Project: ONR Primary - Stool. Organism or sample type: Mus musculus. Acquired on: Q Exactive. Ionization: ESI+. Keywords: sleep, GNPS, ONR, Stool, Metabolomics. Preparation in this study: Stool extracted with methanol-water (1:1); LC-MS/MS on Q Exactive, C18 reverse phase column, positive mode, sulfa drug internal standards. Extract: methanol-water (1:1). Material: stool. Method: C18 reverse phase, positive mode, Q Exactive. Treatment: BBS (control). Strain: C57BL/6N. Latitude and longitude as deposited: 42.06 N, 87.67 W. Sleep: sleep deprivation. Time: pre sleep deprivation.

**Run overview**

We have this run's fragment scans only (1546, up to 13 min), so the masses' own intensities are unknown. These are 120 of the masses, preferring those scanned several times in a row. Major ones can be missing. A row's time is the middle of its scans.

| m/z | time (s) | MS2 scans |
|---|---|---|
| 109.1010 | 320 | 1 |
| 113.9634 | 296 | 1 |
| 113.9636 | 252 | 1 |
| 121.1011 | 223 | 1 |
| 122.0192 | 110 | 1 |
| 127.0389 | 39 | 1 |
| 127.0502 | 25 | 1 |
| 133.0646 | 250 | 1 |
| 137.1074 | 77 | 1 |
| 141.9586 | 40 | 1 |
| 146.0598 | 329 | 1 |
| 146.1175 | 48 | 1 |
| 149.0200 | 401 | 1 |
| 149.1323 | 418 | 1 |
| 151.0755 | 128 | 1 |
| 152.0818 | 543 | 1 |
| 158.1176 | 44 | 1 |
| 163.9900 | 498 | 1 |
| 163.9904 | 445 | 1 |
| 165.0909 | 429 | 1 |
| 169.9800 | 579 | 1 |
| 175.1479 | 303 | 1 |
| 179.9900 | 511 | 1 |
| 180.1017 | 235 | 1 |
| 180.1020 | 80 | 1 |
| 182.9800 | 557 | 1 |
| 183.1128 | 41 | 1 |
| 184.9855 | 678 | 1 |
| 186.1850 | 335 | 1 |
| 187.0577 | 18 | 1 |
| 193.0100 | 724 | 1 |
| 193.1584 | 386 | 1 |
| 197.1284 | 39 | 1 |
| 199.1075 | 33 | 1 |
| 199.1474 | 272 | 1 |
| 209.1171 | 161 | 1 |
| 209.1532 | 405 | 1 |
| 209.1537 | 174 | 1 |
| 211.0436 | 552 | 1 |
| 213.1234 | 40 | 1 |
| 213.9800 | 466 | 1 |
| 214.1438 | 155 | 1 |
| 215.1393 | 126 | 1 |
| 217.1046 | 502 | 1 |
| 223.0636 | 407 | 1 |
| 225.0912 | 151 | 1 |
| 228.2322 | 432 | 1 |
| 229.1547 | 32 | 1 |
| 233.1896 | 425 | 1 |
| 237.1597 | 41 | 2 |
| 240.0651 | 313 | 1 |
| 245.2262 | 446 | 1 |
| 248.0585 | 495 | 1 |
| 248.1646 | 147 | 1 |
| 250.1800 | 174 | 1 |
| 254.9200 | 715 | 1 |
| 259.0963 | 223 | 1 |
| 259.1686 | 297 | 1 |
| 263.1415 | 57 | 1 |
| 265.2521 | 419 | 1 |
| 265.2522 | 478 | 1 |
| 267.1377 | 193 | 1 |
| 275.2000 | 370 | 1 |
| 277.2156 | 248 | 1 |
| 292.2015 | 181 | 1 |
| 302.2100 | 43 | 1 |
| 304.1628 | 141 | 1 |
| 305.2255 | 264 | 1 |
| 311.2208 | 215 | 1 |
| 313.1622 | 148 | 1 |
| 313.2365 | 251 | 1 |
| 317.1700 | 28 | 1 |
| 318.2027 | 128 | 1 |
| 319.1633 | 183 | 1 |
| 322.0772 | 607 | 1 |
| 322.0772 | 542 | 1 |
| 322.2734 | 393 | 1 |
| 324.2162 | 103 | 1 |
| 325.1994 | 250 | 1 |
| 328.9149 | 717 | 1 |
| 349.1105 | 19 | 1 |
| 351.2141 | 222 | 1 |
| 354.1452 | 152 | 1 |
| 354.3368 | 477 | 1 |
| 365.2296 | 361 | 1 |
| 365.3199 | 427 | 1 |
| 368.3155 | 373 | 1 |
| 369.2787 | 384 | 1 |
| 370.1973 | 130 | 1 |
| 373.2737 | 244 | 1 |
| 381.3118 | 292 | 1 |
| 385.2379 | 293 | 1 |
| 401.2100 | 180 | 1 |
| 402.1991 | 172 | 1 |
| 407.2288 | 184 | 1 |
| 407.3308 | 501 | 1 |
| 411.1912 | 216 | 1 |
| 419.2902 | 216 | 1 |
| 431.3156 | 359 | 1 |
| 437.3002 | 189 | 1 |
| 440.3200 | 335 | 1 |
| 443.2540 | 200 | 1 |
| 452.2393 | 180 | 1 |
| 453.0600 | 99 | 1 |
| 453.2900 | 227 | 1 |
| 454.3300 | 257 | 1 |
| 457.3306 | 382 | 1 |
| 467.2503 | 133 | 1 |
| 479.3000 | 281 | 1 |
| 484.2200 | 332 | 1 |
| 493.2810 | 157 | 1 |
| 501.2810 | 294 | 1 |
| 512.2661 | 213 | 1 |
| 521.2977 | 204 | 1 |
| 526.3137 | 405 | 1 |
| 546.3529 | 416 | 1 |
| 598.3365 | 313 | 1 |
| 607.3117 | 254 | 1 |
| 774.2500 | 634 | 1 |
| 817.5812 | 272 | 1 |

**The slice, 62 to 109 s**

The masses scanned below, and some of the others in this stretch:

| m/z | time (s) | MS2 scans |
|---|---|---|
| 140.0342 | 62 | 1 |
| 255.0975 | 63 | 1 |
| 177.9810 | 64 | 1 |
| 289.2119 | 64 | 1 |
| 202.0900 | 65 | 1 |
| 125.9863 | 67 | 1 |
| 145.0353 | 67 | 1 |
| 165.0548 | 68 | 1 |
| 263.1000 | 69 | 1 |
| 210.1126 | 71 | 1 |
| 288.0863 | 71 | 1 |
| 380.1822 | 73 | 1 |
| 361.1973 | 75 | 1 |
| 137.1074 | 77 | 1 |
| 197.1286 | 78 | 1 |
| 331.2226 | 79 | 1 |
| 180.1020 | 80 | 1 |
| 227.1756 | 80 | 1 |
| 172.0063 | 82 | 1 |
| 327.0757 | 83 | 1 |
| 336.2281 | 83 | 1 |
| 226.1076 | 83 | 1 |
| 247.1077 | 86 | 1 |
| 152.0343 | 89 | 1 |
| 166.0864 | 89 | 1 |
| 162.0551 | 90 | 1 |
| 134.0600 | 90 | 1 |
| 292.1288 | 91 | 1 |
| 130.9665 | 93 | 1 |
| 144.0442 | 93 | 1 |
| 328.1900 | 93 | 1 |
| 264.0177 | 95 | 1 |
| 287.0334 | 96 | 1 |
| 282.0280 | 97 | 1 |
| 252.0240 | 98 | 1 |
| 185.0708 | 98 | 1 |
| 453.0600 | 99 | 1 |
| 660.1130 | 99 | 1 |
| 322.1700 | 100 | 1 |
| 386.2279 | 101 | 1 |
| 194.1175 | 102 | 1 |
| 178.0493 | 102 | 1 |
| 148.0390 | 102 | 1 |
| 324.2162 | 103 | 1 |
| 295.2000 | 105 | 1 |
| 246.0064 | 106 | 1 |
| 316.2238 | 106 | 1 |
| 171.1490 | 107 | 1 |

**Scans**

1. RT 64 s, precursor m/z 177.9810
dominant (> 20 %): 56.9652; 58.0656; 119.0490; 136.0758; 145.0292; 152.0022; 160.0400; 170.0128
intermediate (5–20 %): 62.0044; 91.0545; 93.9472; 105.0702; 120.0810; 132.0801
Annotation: Likely calcium adduct ion: CaC6H4NO3+. Estimated probability 0.56.

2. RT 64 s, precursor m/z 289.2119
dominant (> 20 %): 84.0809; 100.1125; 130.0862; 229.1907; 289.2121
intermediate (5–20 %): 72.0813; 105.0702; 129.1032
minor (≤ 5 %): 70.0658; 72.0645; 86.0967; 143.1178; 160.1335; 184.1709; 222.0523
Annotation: Likely formula C14H28N2O4 ([M+H]+, ion C14H29N2O4+). Estimated probability 0.95. Likely class: Carboxylic acids and derivatives.
Annotated peaks:
  70.0658 = C4H8N+
  72.0813 = C4H10N+
  84.0809 = C5H10N+
  86.0967 = C5H12N+
  100.1125 = C6H14N+
  105.0702 = C8H9+
  130.0862 = C6H12NO2+
  160.1335 = C8H18NO2+
  229.1907 = C12H25N2O2+
  289.2121 = precursor

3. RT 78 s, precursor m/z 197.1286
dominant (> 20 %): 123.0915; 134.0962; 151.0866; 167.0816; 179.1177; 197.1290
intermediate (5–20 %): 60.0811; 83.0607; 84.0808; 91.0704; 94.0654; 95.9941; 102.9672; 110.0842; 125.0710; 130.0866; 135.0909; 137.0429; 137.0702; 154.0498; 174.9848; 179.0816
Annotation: The ion is C10H17N2O2+. Estimated probability 0.99.
Annotated peaks:
  60.0811 = C3H10N+
  83.0607 = C4H7N2+
  84.0808 = C5H10N+
  94.0654 = C6H8N+
  123.0915 = C7H11N2+
  125.0710 = C6H9N2O+
  130.0866 = C6H12NO2+
  134.0962 = C9H12N+
  135.0909 = C8H11N2+
  137.0702 = C7H9N2O+
  151.0866 = C8H11N2O+
  167.0816 = C8H11N2O2+
  179.1177 = C10H15N2O+
  197.1290 = precursor

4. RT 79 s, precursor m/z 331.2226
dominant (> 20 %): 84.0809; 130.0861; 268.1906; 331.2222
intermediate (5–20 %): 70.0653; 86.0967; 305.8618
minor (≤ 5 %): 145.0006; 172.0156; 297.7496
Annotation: Likely formula C16H30N2O5 ([M+H]+, ion C16H31N2O5+). Estimated probability 0.97. Likely class: Carboxylic acids and derivatives.
Chance of each structure for C16H30N2O5 [M+H]+:
  NC(CCCCNC(=O)CCCCCCCCC(=O)O)C(=O)O (in silico): 12%
  NCCCCC(NC(=O)CCCCCCCCC(=O)O)C(=O)O (in silico): 7%
  other: 81%
Annotated peaks:
  70.0653 = C4H8N+
  84.0809 = C5H10N+
  86.0967 = C5H12N+
  130.0861 = C6H12NO2+
  268.1906 = C15H26NO3+
  331.2222 = precursor

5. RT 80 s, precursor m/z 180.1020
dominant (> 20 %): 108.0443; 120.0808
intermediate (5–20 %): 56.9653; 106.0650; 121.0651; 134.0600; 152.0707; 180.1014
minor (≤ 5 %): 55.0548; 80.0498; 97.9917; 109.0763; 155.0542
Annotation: Likely formula C10H13NO2 ([M+H]+, ion C10H14NO2+). Estimated probability 0.95.
Annotated peaks:
  80.0498 = C5H6N+
  106.0650 = C7H8N+
  108.0443 = C6H6NO+
  120.0808 = C8H10N+
  121.0651 = C8H9O+
  134.0600 = C8H8NO+
  152.0707 = C8H10NO2+
  180.1014 = precursor

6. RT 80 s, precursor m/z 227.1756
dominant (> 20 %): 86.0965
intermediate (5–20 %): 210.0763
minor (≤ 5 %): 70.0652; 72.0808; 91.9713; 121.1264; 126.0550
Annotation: The ion is C12H23N2O2+. Estimated probability 0.99. Likely class: Carboxylic acids and derivatives.
Chance of each structure for C12H24N2O3 [M+H-H2O]+:
  Leucylleucine, CC(C)CC(N)C(=O)NC(CC(C)C)C(=O)O: 5%
  H-Leu-Ile-OH, CCC(C)C(NC(=O)C(N)CC(C)C)C(=O)O: 4%
  Isoleucylisoleucine, CCC(C)C(N)C(=O)NC(C(=O)O)C(C)CC: 4%
  other: 87%
Annotated peaks:
  86.0965 = C5H12N+

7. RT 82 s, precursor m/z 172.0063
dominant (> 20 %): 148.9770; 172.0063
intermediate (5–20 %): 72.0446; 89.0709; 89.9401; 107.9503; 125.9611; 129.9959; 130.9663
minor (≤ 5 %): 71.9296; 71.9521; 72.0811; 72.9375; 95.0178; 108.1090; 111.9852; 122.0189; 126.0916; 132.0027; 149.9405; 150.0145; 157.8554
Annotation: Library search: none. No confident formula. Mass differences fit C2H2O to 129.9959.

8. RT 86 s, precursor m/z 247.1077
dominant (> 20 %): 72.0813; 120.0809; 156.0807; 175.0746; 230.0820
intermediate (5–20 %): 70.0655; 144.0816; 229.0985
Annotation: Likely formula C13H14N2O3 ([M+H]+, ion C13H15N2O3+). Estimated probability 0.89.
Chance of each structure for C13H14N2O3 [M+H]+:
  O=C(O)C1Cc2c([nH]c3ccccc23)C(CO)N1: 9%
  CC(=O)C(=O)NCCc1c[nH]c2ccc(O)cc12 (in silico): 4%
  other: 87%
Annotated peaks:
  70.0655 = C4H8N+
  72.0813 = C4H10N+
  120.0809 = C8H10N+
  144.0816 = C10H10N+
  156.0807 = C11H10N+
  175.0746 = C11H11O2+
  230.0820 = C13H12NO3+

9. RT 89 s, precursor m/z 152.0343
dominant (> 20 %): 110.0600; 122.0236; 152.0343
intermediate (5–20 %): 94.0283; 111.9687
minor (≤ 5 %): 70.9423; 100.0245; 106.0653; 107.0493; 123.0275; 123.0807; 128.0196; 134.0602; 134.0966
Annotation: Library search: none. No confident formula. Mass differences fit CH2O to 122.0236.

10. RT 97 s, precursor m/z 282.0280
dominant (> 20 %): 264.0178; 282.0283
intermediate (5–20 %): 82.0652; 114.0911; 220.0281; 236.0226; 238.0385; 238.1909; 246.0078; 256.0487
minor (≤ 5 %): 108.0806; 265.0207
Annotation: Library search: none. Candidate ion formulas, none certain: C10H14Cl2NO4+, score 0.14; C8H12NO8S+, score 0.12; C10H14KNO4P+, score 0.09. Mass differences fit H2O to 264.0178, CO2 to 238.0385. By mass alone: 114.0911 C6H12NO+, 82.0652 C5H8N+.

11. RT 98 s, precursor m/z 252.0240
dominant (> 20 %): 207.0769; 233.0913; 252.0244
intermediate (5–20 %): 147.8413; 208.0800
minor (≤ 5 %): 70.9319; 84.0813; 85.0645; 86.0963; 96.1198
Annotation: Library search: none. No confident formula.

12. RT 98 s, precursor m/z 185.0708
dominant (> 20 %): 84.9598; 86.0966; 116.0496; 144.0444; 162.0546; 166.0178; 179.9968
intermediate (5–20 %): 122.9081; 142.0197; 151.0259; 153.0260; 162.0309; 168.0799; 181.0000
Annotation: Best ion formula, uncertain: C11H9N2O+. Another ion of the same compound would help confirm this. Some main peaks are unassigned, so the spectrum may be mixed.

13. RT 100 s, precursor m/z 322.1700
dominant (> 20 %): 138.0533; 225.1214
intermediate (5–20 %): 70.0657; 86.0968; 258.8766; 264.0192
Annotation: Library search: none. No confident formula. By mass alone: 86.0968 C5H12N+, 70.0657 C4H8N+.

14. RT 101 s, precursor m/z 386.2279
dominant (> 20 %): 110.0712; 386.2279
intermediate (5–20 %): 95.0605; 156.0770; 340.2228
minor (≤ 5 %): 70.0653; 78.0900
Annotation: Best ion formula, uncertain: C18H32N3O6+. Estimated probability 0.89. Likely class: Carboxylic acids and derivatives.
Annotated peaks:
  70.0653 = C4H8N+
  95.0605 = C5H7N2+
  110.0712 = C5H8N3+
  156.0770 = C6H10N3O2+
  340.2228 = C17H30N3O4+
  386.2279 = precursor

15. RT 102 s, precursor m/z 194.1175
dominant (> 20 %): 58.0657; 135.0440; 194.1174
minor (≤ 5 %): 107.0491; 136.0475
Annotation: Likely formula C11H16NO2 ([M]+, ion C11H16NO2+). Estimated probability 0.88.
Chance of each structure for C11H16NO2 [M]+:
  (4-carboxyphenyl)methyl-trimethylazanium, C[N+](C)(C)Cc1ccc(C(=O)O)cc1: 50%
  (3-carboxyphenyl)methyl-trimethylazanium, C[N+](C)(C)Cc1cccc(C(=O)O)c1: 6%
  other: 44%
Annotated peaks:
  58.0657 = C3H8N+
  135.0440 = C8H7O2+
  194.1174 = precursor

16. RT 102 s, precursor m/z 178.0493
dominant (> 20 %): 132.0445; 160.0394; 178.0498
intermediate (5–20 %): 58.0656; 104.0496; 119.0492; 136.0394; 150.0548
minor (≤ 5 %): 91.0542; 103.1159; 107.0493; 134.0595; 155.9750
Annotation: The ion is C9H8NO3+. Estimated probability 0.99.
Annotated peaks:
  91.0542 = C7H7+
  104.0496 = C7H6N+
  107.0493 = C7H7O+
  119.0492 = C8H7O+
  132.0445 = C8H6NO+
  134.0595 = C8H8NO+
  136.0394 = C7H6NO2+
  150.0548 = C8H8NO2+
  160.0394 = C9H6NO2+
  178.0498 = precursor

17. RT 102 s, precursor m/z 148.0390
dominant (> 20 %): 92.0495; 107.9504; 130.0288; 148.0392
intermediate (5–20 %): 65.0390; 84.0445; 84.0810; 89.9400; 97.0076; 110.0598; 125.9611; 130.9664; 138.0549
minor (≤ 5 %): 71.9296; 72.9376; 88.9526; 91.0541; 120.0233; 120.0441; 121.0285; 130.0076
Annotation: The ion is C8H6NO2+. Estimated probability 0.99.
Chance of each structure for C8H7NO3 [M+H-H2O]+:
  Formylanthranilic acid, O=CNc1ccccc1C(=O)O: 24%
  Isatinic acid, Nc1ccccc1C(=O)C(=O)O: 3%
  other: 73%
Annotated peaks:
  65.0390 = C5H5+
  92.0495 = C6H6N+
  148.0392 = precursor

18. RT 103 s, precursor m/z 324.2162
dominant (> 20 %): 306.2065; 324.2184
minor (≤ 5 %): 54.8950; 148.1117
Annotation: The ion is C18H30NO4+. Estimated probability 0.93.
Chance of each structure for C18H29NO4 [M+H]+:
  CCC(O)c1ccc(OCC(O)CN2CCCCC2)c(OC)c1: 24%
  other: 76%
Annotated peaks:
  148.1117 = C10H14N+
  306.2065 = C18H28NO3+
  324.2184 = precursor

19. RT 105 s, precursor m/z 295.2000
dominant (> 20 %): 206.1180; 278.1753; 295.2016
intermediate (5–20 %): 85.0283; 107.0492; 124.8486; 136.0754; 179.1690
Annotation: Best ion formula, uncertain: C16H27N2O3+. A better scan would help confirm this. Estimated probability 0.57.
Annotated peaks:
  85.0283 = C4H5O2+
  107.0492 = C7H7O+
  136.0754 = C8H10NO+
  206.1180 = C12H16NO2+
  278.1753 = C16H24NO3+
  295.2016 = precursor

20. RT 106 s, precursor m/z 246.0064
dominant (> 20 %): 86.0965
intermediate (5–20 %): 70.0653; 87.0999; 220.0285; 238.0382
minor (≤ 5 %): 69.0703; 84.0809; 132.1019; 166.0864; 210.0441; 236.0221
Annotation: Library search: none. No confident formula.

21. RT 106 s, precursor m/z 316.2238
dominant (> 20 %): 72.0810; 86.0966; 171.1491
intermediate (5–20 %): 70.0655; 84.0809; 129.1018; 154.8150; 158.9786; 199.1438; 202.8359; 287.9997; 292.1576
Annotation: Likely formula C15H29N3O4 ([M+H]+, ion C15H30N3O4+). Estimated probability 0.97.
Chance of each structure for C15H29N3O4 [M+H]+:
  CC(C)C(N)C(=O)NC(C(=O)NC(C(=O)O)C(C)C)C(C)C: 25%
  other: 75%
Annotated peaks:
  70.0655 = C4H8N+
  72.0810 = C4H10N+
  84.0809 = C5H10N+
  86.0966 = C5H12N+
  129.1018 = C6H13N2O+
  171.1491 = C9H19N2O+
  199.1438 = C10H19N2O2+

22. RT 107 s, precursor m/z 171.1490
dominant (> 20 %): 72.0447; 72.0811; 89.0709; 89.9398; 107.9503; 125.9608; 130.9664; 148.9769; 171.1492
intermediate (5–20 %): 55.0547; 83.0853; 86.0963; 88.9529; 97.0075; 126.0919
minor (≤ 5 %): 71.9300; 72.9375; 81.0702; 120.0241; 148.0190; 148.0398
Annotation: Best ion formula, uncertain: C9H19N2O+.

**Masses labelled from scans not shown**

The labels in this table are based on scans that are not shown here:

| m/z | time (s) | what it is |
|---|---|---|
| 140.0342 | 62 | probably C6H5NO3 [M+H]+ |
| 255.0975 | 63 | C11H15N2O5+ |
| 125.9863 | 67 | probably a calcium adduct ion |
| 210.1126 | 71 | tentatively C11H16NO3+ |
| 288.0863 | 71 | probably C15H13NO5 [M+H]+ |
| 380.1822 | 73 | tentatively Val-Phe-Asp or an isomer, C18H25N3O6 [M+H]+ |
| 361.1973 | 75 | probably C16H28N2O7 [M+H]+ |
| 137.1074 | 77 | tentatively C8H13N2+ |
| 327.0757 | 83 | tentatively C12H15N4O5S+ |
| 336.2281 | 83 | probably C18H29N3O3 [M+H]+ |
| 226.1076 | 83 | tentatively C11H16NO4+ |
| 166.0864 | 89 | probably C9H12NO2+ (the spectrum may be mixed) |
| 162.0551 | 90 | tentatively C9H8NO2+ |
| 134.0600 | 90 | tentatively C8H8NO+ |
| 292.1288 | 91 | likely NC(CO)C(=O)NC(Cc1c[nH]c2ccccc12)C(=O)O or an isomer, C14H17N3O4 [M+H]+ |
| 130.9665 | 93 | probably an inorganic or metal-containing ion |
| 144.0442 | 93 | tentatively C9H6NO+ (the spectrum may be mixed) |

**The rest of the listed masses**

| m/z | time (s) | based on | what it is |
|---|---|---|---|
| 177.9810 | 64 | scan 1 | probably a calcium adduct ion |
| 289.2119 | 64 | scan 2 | probably C14H28N2O4 [M+H]+ |
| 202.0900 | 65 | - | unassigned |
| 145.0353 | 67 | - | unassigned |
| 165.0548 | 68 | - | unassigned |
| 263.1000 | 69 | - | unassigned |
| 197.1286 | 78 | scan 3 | C10H17N2O2+ |
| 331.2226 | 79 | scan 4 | probably C16H30N2O5 [M+H]+ |
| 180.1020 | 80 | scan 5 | probably C10H13NO2 [M+H]+ |
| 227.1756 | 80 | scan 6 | C12H23N2O2+ |
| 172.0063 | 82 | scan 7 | unassigned |
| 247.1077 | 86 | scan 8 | probably C13H14N2O3 [M+H]+ |
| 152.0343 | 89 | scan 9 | unassigned |
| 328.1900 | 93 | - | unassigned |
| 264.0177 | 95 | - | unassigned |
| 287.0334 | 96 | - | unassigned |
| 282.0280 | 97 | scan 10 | unassigned |
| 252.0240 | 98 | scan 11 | unassigned |
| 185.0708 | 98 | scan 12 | tentatively C11H9N2O+ (the spectrum may be mixed) |
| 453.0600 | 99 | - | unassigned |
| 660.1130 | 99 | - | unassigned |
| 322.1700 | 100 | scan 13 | unassigned |
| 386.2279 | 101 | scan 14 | tentatively C18H32N3O6+ |
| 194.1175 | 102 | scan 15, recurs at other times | probably C11H16NO2 [M]+ (perhaps background, or a peak's tail) |
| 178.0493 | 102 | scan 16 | C9H8NO3+ |
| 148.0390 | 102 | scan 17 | C8H6NO2+ |
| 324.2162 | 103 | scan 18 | C18H30NO4+ |
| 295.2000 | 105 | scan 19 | tentatively C16H27N2O3+ |
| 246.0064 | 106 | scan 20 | unassigned |
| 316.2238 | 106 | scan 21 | probably C15H29N3O4 [M+H]+ |
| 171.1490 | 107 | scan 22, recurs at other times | tentatively C9H19N2O+ (perhaps background, or a peak's tail) |